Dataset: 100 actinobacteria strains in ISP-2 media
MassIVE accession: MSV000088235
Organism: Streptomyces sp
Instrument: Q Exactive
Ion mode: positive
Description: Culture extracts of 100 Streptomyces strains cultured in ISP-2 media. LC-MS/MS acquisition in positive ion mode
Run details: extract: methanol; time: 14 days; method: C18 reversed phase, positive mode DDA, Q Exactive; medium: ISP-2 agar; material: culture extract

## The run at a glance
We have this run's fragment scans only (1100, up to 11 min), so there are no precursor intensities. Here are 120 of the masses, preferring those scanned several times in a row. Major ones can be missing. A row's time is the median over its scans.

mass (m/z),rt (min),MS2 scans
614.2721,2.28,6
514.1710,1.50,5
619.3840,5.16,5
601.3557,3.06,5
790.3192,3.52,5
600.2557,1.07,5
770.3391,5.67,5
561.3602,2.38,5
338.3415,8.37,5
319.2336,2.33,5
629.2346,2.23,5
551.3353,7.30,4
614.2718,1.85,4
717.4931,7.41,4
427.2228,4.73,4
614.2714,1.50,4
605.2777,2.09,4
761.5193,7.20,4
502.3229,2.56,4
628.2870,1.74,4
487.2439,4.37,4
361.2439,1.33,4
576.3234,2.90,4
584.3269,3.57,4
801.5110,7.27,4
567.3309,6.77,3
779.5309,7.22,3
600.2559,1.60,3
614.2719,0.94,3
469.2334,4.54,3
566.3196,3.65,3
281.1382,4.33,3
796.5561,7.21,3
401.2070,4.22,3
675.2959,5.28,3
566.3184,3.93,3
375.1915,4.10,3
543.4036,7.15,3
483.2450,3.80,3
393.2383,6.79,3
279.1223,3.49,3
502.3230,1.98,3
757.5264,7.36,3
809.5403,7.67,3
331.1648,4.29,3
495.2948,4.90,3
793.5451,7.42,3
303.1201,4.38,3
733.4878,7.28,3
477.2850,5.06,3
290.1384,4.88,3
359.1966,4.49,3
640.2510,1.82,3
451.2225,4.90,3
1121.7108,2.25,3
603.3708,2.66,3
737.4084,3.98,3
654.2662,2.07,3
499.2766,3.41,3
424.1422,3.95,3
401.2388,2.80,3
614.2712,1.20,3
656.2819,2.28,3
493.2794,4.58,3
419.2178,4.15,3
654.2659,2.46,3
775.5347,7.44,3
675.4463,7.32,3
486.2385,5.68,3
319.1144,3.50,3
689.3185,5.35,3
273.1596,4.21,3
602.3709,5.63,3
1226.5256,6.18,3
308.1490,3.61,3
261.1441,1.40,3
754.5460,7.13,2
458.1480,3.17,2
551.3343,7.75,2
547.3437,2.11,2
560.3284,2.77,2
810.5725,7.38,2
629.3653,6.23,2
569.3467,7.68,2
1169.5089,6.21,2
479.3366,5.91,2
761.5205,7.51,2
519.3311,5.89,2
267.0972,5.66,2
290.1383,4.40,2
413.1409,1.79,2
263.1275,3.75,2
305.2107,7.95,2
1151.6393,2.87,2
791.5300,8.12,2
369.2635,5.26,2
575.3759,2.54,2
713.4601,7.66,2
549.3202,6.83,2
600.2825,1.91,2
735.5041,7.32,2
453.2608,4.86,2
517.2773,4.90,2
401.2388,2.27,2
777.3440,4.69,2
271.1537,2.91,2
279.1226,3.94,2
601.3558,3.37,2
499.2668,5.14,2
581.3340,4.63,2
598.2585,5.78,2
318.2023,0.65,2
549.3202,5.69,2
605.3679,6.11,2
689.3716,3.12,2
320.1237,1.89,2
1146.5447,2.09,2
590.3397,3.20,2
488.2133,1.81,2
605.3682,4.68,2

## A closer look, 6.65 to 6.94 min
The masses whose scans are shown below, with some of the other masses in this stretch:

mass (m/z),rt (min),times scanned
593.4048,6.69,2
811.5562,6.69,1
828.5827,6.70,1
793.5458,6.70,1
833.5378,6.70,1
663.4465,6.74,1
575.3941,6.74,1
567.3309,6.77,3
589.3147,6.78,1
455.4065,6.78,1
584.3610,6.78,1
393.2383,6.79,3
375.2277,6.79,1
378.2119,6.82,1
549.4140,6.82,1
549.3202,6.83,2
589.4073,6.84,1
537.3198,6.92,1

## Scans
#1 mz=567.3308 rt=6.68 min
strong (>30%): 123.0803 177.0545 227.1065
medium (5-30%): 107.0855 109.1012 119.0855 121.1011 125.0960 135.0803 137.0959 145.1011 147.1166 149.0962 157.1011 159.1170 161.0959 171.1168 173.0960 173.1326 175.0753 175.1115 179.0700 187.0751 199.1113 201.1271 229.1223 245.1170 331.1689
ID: Ion C34H47O7+, likely [M+H]+ of C34H46O7; structure open.
Annotated peaks:
  331.1689 C23H23O2+
  245.1170 C15H17O3+
  229.1223 C15H17O2+
  227.1065 C15H15O2+
  201.1271 C14H17O+
  199.1113 C14H15O+
  187.0751 C12H11O2+
  179.0700 C10H11O3+
  177.0545 C10H9O3+
  175.1115 C12H15O+
  175.0753 C11H11O2+
  173.1326 C13H17+
  173.0960 C12H13O+
  171.1168 C13H15+
  161.0959 C11H13O+
  159.1170 C12H15+
  157.1011 C12H13+
  149.0962 C10H13O+
  147.1166 C11H15+
  145.1011 C11H13+
  137.0959 C9H13O+
  135.0803 C9H11O+
  125.0960 C8H13O+
  121.1011 C9H13+
  119.0855 C9H11+
  109.1012 C8H13+
  107.0855 C8H11+

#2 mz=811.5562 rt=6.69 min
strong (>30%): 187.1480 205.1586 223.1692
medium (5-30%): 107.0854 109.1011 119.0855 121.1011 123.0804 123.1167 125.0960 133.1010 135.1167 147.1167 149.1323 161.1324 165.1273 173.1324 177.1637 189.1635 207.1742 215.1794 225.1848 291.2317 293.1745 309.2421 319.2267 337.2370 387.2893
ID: Ion formula probably C45H79O12+.
Annotated peaks:
  387.2893 C25H39O3+
  337.2370 C20H33O4+
  319.2267 C20H31O3+
  309.2421 C19H33O3+
  293.1745 C17H25O4+
  291.2317 C19H31O2+
  225.1848 C14H25O2+
  223.1692 C14H23O2+
  215.1794 C16H23+
  207.1742 C14H23O+
  205.1586 C14H21O+
  189.1635 C14H21+
  187.1480 C14H19+
  177.1637 C13H21+
  173.1324 C13H17+
  165.1273 C11H17O+
  161.1324 C12H17+
  149.1323 C11H17+
  147.1167 C11H15+
  135.1167 C10H15+
  133.1010 C10H13+
  125.0960 C8H13O+
  123.1167 C9H15+
  121.1011 C9H13+
  119.0855 C9H11+
  109.1011 C8H13+
  107.0854 C8H11+

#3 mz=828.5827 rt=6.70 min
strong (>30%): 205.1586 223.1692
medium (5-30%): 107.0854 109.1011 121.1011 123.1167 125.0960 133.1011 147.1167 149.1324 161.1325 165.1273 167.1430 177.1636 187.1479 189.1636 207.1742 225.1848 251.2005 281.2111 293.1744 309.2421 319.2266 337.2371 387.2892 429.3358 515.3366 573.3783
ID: Ion C45H82NO12+, likely [M+NH4]+ of C45H78O12; structure open. Class: Macrolides and analogues.
Annotated peaks:
  429.3358 C28H45O3+
  387.2892 C25H39O3+
  337.2371 C20H33O4+
  319.2266 C20H31O3+
  309.2421 C19H33O3+
  293.1744 C17H25O4+
  281.2111 C17H29O3+
  251.2005 C16H27O2+
  225.1848 C14H25O2+
  223.1692 C14H23O2+
  207.1742 C14H23O+
  205.1586 C14H21O+
  189.1636 C14H21+
  187.1479 C14H19+
  177.1636 C13H21+
  167.1430 C11H19O+
  165.1273 C11H17O+
  161.1325 C12H17+
  149.1324 C11H17+
  147.1167 C11H15+
  133.1011 C10H13+
  125.0960 C8H13O+
  123.1167 C9H15+
  121.1011 C9H13+
  109.1011 C8H13+
  107.0854 C8H11+

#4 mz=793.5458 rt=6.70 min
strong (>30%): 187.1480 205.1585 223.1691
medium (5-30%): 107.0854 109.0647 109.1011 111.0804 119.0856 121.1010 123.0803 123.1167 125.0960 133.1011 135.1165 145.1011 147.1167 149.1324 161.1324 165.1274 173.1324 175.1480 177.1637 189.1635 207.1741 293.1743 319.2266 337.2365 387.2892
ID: Comes out with scan 3, and the two masses fit one molecule, C45H78O12, as [M+NH4]+ there and [M+H-H2O]+ here. So this ion is probably C45H77O11+.
Annotated peaks:
  387.2892 C25H39O3+
  337.2365 C20H33O4+
  319.2266 C20H31O3+
  293.1743 C17H25O4+
  223.1691 C14H23O2+
  207.1741 C14H23O+
  205.1585 C14H21O+
  189.1635 C14H21+
  187.1480 C14H19+
  177.1637 C13H21+
  175.1480 C13H19+
  173.1324 C13H17+
  165.1274 C11H17O+
  161.1324 C12H17+
  149.1324 C11H17+
  147.1167 C11H15+
  145.1011 C11H13+
  135.1165 C10H15+
  133.1011 C10H13+
  125.0960 C8H13O+
  123.1167 C9H15+
  121.1010 C9H13+
  119.0856 C9H11+
  111.0804 C7H11O+
  109.1011 C8H13+
  109.0647 C7H9O+
  107.0854 C8H11+

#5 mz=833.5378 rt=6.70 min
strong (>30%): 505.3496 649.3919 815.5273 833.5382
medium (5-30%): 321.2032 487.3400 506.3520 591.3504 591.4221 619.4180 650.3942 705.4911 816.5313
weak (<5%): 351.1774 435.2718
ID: Comes out with scan 3, and together they fit one molecule, C45H78O12, as [M+NH4]+ there and [M+Na]+ here. That would make the ion C45H78NaO12+.
Annotated peaks:
  833.5382 C45H78NaO12+ (precursor)
  815.5273 C45H76NaO11+ (loss of H2O)
  591.4221 C33H60NaO7+
  505.3496 C28H50NaO6+
  435.2718 C23H40NaO6+
  351.1774 C17H28NaO6+
  321.2032 C17H30NaO4+

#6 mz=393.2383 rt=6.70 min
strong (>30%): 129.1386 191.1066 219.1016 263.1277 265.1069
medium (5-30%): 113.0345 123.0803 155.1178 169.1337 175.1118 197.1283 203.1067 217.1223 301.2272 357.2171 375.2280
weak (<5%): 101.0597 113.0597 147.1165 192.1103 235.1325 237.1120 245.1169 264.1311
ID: Ion C21H33N2O5+, likely [M+H]+ of C21H32N2O5; structure open.
Annotated peaks:
  375.2280 C21H31N2O4+ (loss of H2O)
  357.2171 C21H29N2O3+ (loss of 2 H2O)
  301.2272 C19H29N2O+ (loss of C2H4O4)
  265.1069 C14H17O5+ (loss of C7H16N2)
  263.1277 C15H19O4+ (loss of C6H14N2O)
  245.1169 C15H17O3+ (loss of C6H16N2O2)
  237.1120 C13H17O4+ (loss of C8H16N2O)
  235.1325 C14H19O3+ (loss of C7H14N2O2)
  219.1016 C13H15O3+ (loss of C8H18N2O2)
  217.1223 C14H17O2+ (loss of C7H16N2O3)
  203.1067 C13H15O2+ (loss of C8H18N2O3)
  197.1283 C10H17N2O2+ (loss of C11H16O3)
  191.1066 C12H15O2+
  175.1118 C12H15O+
  169.1337 C9H17N2O+
  155.1178 C8H15N2O+
  147.1165 C11H15+
  129.1386 C7H17N2+
  113.0597 C6H9O2+
  113.0345 C4H5N2O2+
  101.0597 C5H9O2+

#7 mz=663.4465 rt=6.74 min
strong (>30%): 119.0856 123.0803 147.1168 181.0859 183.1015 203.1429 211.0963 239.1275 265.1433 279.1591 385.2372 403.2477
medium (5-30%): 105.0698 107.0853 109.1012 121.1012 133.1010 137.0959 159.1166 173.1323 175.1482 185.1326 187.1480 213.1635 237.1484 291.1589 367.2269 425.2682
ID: Ion formula probably C38H63O9+.
Annotated peaks:
  403.2477 C24H35O5+
  385.2372 C24H33O4+
  291.1589 C17H23O4+
  279.1591 C16H23O4+
  265.1433 C15H21O4+
  239.1275 C13H19O4+
  237.1484 C14H21O3+
  213.1635 C16H21+
  211.0963 C11H15O4+
  203.1429 C14H19O+
  187.1480 C14H19+
  185.1326 C14H17+
  183.1015 C10H15O3+
  181.0859 C10H13O3+
  175.1482 C13H19+
  173.1323 C13H17+
  159.1166 C12H15+
  147.1168 C11H15+
  137.0959 C9H13O+
  133.1010 C10H13+
  121.1012 C9H13+
  119.0856 C9H11+
  109.1012 C8H13+
  107.0853 C8H11+
  105.0698 C8H9+

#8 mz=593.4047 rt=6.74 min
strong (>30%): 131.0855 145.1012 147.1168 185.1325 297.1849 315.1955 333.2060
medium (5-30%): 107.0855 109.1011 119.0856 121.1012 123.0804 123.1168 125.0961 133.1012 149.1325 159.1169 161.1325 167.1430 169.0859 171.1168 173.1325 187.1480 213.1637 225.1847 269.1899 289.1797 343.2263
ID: Ion C34H57O8+, likely [M+H]+ of C34H56O8; structure open.
Annotated peaks:
  343.2263 C22H31O3+
  333.2060 C20H29O4+
  315.1955 C20H27O3+
  297.1849 C20H25O2+
  289.1797 C18H25O3+
  269.1899 C19H25O+
  225.1847 C14H25O2+
  213.1637 C16H21+
  187.1480 C14H19+
  185.1325 C14H17+
  173.1325 C13H17+
  171.1168 C13H15+
  169.0859 C9H13O3+
  167.1430 C11H19O+
  161.1325 C12H17+
  159.1169 C12H15+
  149.1325 C11H17+
  147.1168 C11H15+
  145.1012 C11H13+
  133.1012 C10H13+
  131.0855 C10H11+
  125.0961 C8H13O+
  123.1168 C9H15+
  121.1012 C9H13+
  119.0856 C9H11+
  109.1011 C8H13+
  107.0855 C8H11+

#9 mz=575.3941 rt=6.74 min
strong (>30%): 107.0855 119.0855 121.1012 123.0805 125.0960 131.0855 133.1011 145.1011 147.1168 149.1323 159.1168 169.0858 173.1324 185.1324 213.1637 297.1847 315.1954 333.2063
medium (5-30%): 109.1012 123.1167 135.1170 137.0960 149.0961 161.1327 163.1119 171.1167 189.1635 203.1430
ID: Comes out with scan 8, and the two masses fit one molecule, C34H56O8, as [M+H]+ there and [M+H-H2O]+ here. The ion is then C34H55O7+.
Annotated peaks:
  333.2063 C20H29O4+
  315.1954 C20H27O3+
  297.1847 C20H25O2+
  213.1637 C16H21+
  203.1430 C14H19O+
  189.1635 C14H21+
  185.1324 C14H17+
  173.1324 C13H17+
  171.1167 C13H15+
  169.0858 C9H13O3+
  163.1119 C11H15O+
  161.1327 C12H17+
  159.1168 C12H15+
  149.1323 C11H17+
  149.0961 C10H13O+
  147.1168 C11H15+
  145.1011 C11H13+
  137.0960 C9H13O+
  135.1170 C10H15+
  133.1011 C10H13+
  131.0855 C10H11+
  125.0960 C8H13O+
  123.1167 C9H15+
  121.1012 C9H13+
  119.0855 C9H11+
  109.1012 C8H13+
  107.0855 C8H11+

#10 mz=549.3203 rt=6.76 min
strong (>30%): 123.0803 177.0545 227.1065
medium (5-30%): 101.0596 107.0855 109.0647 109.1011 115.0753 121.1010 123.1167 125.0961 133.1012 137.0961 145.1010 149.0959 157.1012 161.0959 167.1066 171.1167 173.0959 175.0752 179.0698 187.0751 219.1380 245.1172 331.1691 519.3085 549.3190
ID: Appears at about the same time as scan 1, and the two masses fit one molecule, C34H46O7, as [M+H]+ there and [M+H-H2O]+ here. That would make the ion C34H45O6+.
Annotated peaks:
  549.3190 C34H45O6+ (precursor)
  519.3085 C33H43O5+ (loss of CH2O)
  331.1691 C23H23O2+
  245.1172 C15H17O3+
  227.1065 C15H15O2+
  219.1380 C14H19O2+
  187.0751 C12H11O2+
  179.0698 C10H11O3+
  177.0545 C10H9O3+
  175.0752 C11H11O2+
  173.0959 C12H13O+
  171.1167 C13H15+
  167.1066 C10H15O2+
  161.0959 C11H13O+
  157.1012 C12H13+
  149.0959 C10H13O+
  145.1010 C11H13+
  137.0961 C9H13O+
  133.1012 C10H13+
  125.0961 C8H13O+
  123.1167 C9H15+
  121.1010 C9H13+
  115.0753 C6H11O2+
  109.1011 C8H13+
  109.0647 C7H9O+
  107.0855 C8H11+
  101.0596 C5H9O2+

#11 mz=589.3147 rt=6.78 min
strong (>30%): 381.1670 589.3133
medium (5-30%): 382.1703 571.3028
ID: Elutes with scan 1, and the two masses fit one molecule, C34H46O7, as [M+H]+ there and [M+Na]+ here. That would make the ion C34H46NaO7+.
Annotated peaks:
  589.3133 C34H46NaO7+ (precursor)
  571.3028 C34H44NaO6+ (loss of H2O)
  381.1670 C21H26NaO5+

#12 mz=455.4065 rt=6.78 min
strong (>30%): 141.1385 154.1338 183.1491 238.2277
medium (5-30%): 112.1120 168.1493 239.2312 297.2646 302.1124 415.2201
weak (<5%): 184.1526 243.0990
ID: Low-mass fragments fit 168.1493 C9H18N3+, 154.1338 C8H16N3+, 141.1385 C8H17N2+, 112.1120 C7H14N+.

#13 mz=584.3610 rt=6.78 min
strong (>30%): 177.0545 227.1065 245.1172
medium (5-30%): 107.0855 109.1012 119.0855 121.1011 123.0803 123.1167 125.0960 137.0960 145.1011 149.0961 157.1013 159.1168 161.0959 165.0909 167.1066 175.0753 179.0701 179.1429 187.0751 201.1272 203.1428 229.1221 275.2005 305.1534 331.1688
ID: Tentative formulas, best first: C31H54NO7S+ 0.82. Top candidate: [M+H]+ of C31H53NO7S. If C31H54NO7S+: peaks explained: 305.1534 C21H21O2+, 275.2005 C18H27O2+, 245.1172 C15H17O3+, 229.1221 C15H17O2+, 227.1065 C15H15O2+, 203.1428 C14H19O+, 201.1272 C14H17O+, 187.0751 C12H11O2+, 179.1429 C12H19O+, 179.0701 C10H11O3+, 177.0545 C10H9O3+, 175.0753 C11H11O2+, 167.1066 C10H15O2+, 165.0909 C10H13O2+, 161.0959 C11H13O+, 159.1168 C12H15+, 157.1013 C12H13+, 149.0961 C10H13O+, 145.1011 C11H13+, 137.0960 C9H13O+, 125.0960 C8H13O+, 123.1167 C9H15+, 121.1011 C9H13+, 119.0855 C9H11+, 109.1012 C8H13+, 107.0855 C8H11+.

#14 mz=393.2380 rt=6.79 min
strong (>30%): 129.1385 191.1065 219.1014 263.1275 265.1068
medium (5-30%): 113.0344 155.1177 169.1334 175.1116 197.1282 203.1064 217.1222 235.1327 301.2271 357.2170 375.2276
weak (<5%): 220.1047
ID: Ion C21H33N2O5+, likely [M+H]+ of C21H32N2O5; structure open.
Annotated peaks:
  375.2276 C21H31N2O4+ (loss of H2O)
  357.2170 C21H29N2O3+ (loss of 2 H2O)
  301.2271 C19H29N2O+ (loss of C2H4O4)
  265.1068 C14H17O5+ (loss of C7H16N2)
  263.1275 C15H19O4+ (loss of C6H14N2O)
  235.1327 C14H19O3+ (loss of C7H14N2O2)
  219.1014 C13H15O3+ (loss of C8H18N2O2)
  217.1222 C14H17O2+ (loss of C7H16N2O3)
  203.1064 C13H15O2+ (loss of C8H18N2O3)
  197.1282 C10H17N2O2+ (loss of C11H16O3)
  191.1065 C12H15O2+
  175.1116 C12H15O+
  169.1334 C9H17N2O+
  155.1177 C8H15N2O+
  129.1385 C7H17N2+
  113.0344 C4H5N2O2+

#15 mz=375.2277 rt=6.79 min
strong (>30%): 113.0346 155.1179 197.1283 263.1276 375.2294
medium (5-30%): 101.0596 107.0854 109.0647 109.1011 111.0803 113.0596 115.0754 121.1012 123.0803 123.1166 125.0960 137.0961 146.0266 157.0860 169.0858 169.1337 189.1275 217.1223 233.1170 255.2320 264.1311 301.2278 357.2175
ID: Appears at about the same time as scan 6, and together they fit one molecule, C21H32N2O5, as [M+H]+ there and [M+H-H2O]+ here. The ion is then C21H31N2O4+.
Annotated peaks:
  375.2294 C21H31N2O4+ (precursor)
  357.2175 C21H29N2O3+ (loss of H2O)
  301.2278 C19H29N2O+ (loss of C2H2O3)
  263.1276 C15H19O4+ (loss of C6H12N2)
  233.1170 C14H17O3+ (loss of C7H14N2O)
  217.1223 C14H17O2+ (loss of C7H14N2O2)
  197.1283 C10H17N2O2+ (loss of C11H14O2)
  189.1275 C13H17O+ (loss of C8H14N2O3)
  169.1337 C9H17N2O+
  169.0858 C9H13O3+
  157.0860 C8H13O3+
  155.1179 C8H15N2O+
  137.0961 C9H13O+
  125.0960 C8H13O+
  123.1166 C9H15+
  121.1012 C9H13+
  115.0754 C6H11O2+
  113.0596 C6H9O2+
  113.0346 C4H5N2O2+
  111.0803 C7H11O+
  109.1011 C8H13+
  109.0647 C7H9O+
  107.0854 C8H11+
  101.0596 C5H9O2+

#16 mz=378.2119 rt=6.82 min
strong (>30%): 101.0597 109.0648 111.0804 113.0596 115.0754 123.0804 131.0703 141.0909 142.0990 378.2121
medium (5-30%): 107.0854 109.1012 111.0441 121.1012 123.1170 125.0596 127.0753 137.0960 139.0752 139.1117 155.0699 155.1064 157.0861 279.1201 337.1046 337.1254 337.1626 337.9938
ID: Ion formula probably C17H32NO8+.
Annotated peaks:
  378.2121 C17H32NO8+ (precursor)
  157.0861 C8H13O3+
  155.1064 C9H15O2+
  155.0699 C8H11O3+
  141.0909 C8H13O2+
  139.1117 C9H15O+
  139.0752 C8H11O2+
  137.0960 C9H13O+
  131.0703 C6H11O3+
  127.0753 C7H11O2+
  125.0596 C7H9O2+
  123.1170 C9H15+
  121.1012 C9H13+
  115.0754 C6H11O2+
  113.0596 C6H9O2+
  111.0804 C7H11O+
  111.0441 C6H7O2+
  109.1012 C8H13+
  109.0648 C7H9O+
  107.0854 C8H11+
  101.0597 C5H9O2+

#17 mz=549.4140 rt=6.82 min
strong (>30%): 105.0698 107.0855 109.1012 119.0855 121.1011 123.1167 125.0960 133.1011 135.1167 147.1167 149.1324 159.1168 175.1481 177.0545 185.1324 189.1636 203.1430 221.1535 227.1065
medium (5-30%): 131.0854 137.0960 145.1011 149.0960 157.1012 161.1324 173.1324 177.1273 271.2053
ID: Ion formula C33H57O6+; adduct and structure open.
Annotated peaks:
  271.2053 C19H27O+
  227.1065 C15H15O2+
  221.1535 C14H21O2+
  203.1430 C14H19O+
  189.1636 C14H21+
  185.1324 C14H17+
  177.1273 C12H17O+
  177.0545 C10H9O3+
  175.1481 C13H19+
  173.1324 C13H17+
  161.1324 C12H17+
  159.1168 C12H15+
  157.1012 C12H13+
  149.1324 C11H17+
  149.0960 C10H13O+
  147.1167 C11H15+
  145.1011 C11H13+
  137.0960 C9H13O+
  135.1167 C10H15+
  133.1011 C10H13+
  131.0854 C10H11+
  125.0960 C8H13O+
  123.1167 C9H15+
  121.1011 C9H13+
  119.0855 C9H11+
  109.1012 C8H13+
  107.0855 C8H11+
  105.0698 C8H9+

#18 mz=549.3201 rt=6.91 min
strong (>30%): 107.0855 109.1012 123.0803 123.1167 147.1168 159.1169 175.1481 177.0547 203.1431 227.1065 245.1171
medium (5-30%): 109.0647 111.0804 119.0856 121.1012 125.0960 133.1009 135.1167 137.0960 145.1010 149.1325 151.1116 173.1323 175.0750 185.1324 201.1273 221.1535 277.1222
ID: This mass peaks at the same time as that of scan 1, and together they fit one molecule, C34H46O7, as [M+H]+ there and [M+H-H2O]+ here. So this ion is probably C34H45O6+.
Annotated peaks:
  277.1222 C19H17O2+
  245.1171 C15H17O3+
  227.1065 C15H15O2+
  221.1535 C14H21O2+
  203.1431 C14H19O+
  201.1273 C14H17O+
  185.1324 C14H17+
  177.0547 C10H9O3+
  175.1481 C13H19+
  175.0750 C11H11O2+
  173.1323 C13H17+
  159.1169 C12H15+
  151.1116 C10H15O+
  149.1325 C11H17+
  147.1168 C11H15+
  145.1010 C11H13+
  137.0960 C9H13O+
  135.1167 C10H15+
  133.1009 C10H13+
  125.0960 C8H13O+
  123.1167 C9H15+
  121.1012 C9H13+
  119.0856 C9H11+
  111.0804 C7H11O+
  109.1012 C8H13+
  109.0647 C7H9O+
  107.0855 C8H11+

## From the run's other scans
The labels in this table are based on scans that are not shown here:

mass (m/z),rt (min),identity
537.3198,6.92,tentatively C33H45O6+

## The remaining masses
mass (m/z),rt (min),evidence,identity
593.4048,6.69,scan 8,probably C34H56O8 [M+H]+
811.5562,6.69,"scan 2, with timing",probably [M+H]+ of the molecule that gives 828.5827 (C45H78O12)
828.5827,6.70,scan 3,probably C45H78O12 [M+NH4]+
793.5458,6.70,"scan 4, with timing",probably [M+H-H2O]+ of the molecule that gives 828.5827 (C45H78O12)
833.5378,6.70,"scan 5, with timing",probably [M+Na]+ of the molecule that gives 828.5827 (C45H78O12)
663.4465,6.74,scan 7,tentatively C38H63O9+
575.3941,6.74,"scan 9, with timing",probably [M+H-H2O]+ of the molecule that gives 593.4048 (C34H56O8)
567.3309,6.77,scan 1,probably C34H46O7 [M+H]+
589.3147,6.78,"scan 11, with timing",probably [M+Na]+ of the molecule that gives 567.3309 (C34H46O7)
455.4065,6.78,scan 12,unassigned
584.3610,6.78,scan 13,unassigned
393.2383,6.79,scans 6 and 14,probably C21H32N2O5 [M+H]+
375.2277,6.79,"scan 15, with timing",probably [M+H-H2O]+ of the molecule that gives 393.2383 (C21H32N2O5)
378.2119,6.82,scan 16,tentatively C17H32NO8+
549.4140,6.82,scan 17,C33H57O6+
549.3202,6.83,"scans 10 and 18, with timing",probably [M+H-H2O]+ of the molecule that gives 567.3309 (C34H46O7)
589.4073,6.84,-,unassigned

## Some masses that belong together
- At 6.69 min, 2 masses probably come from one molecule, C34H56O8: 593.4048 [M+H]+ and 575.3941 [M+H-H2O]+.
- At 6.70 min, 4 masses probably come from one molecule, C45H78O12: 828.5827 [M+NH4]+, 811.5562 [M+H]+, 833.5378 [M+Na]+ and 793.5458 [M+H-H2O]+.
- At 6.77 min, 3 masses probably come from one molecule, C34H46O7: 567.3309 [M+H]+, 589.3147 [M+Na]+ and 549.3202 [M+H-H2O]+.
- At 6.79 min, 2 masses probably come from one molecule, C21H32N2O5: 393.2383 [M+H]+ and 375.2277 [M+H-H2O]+.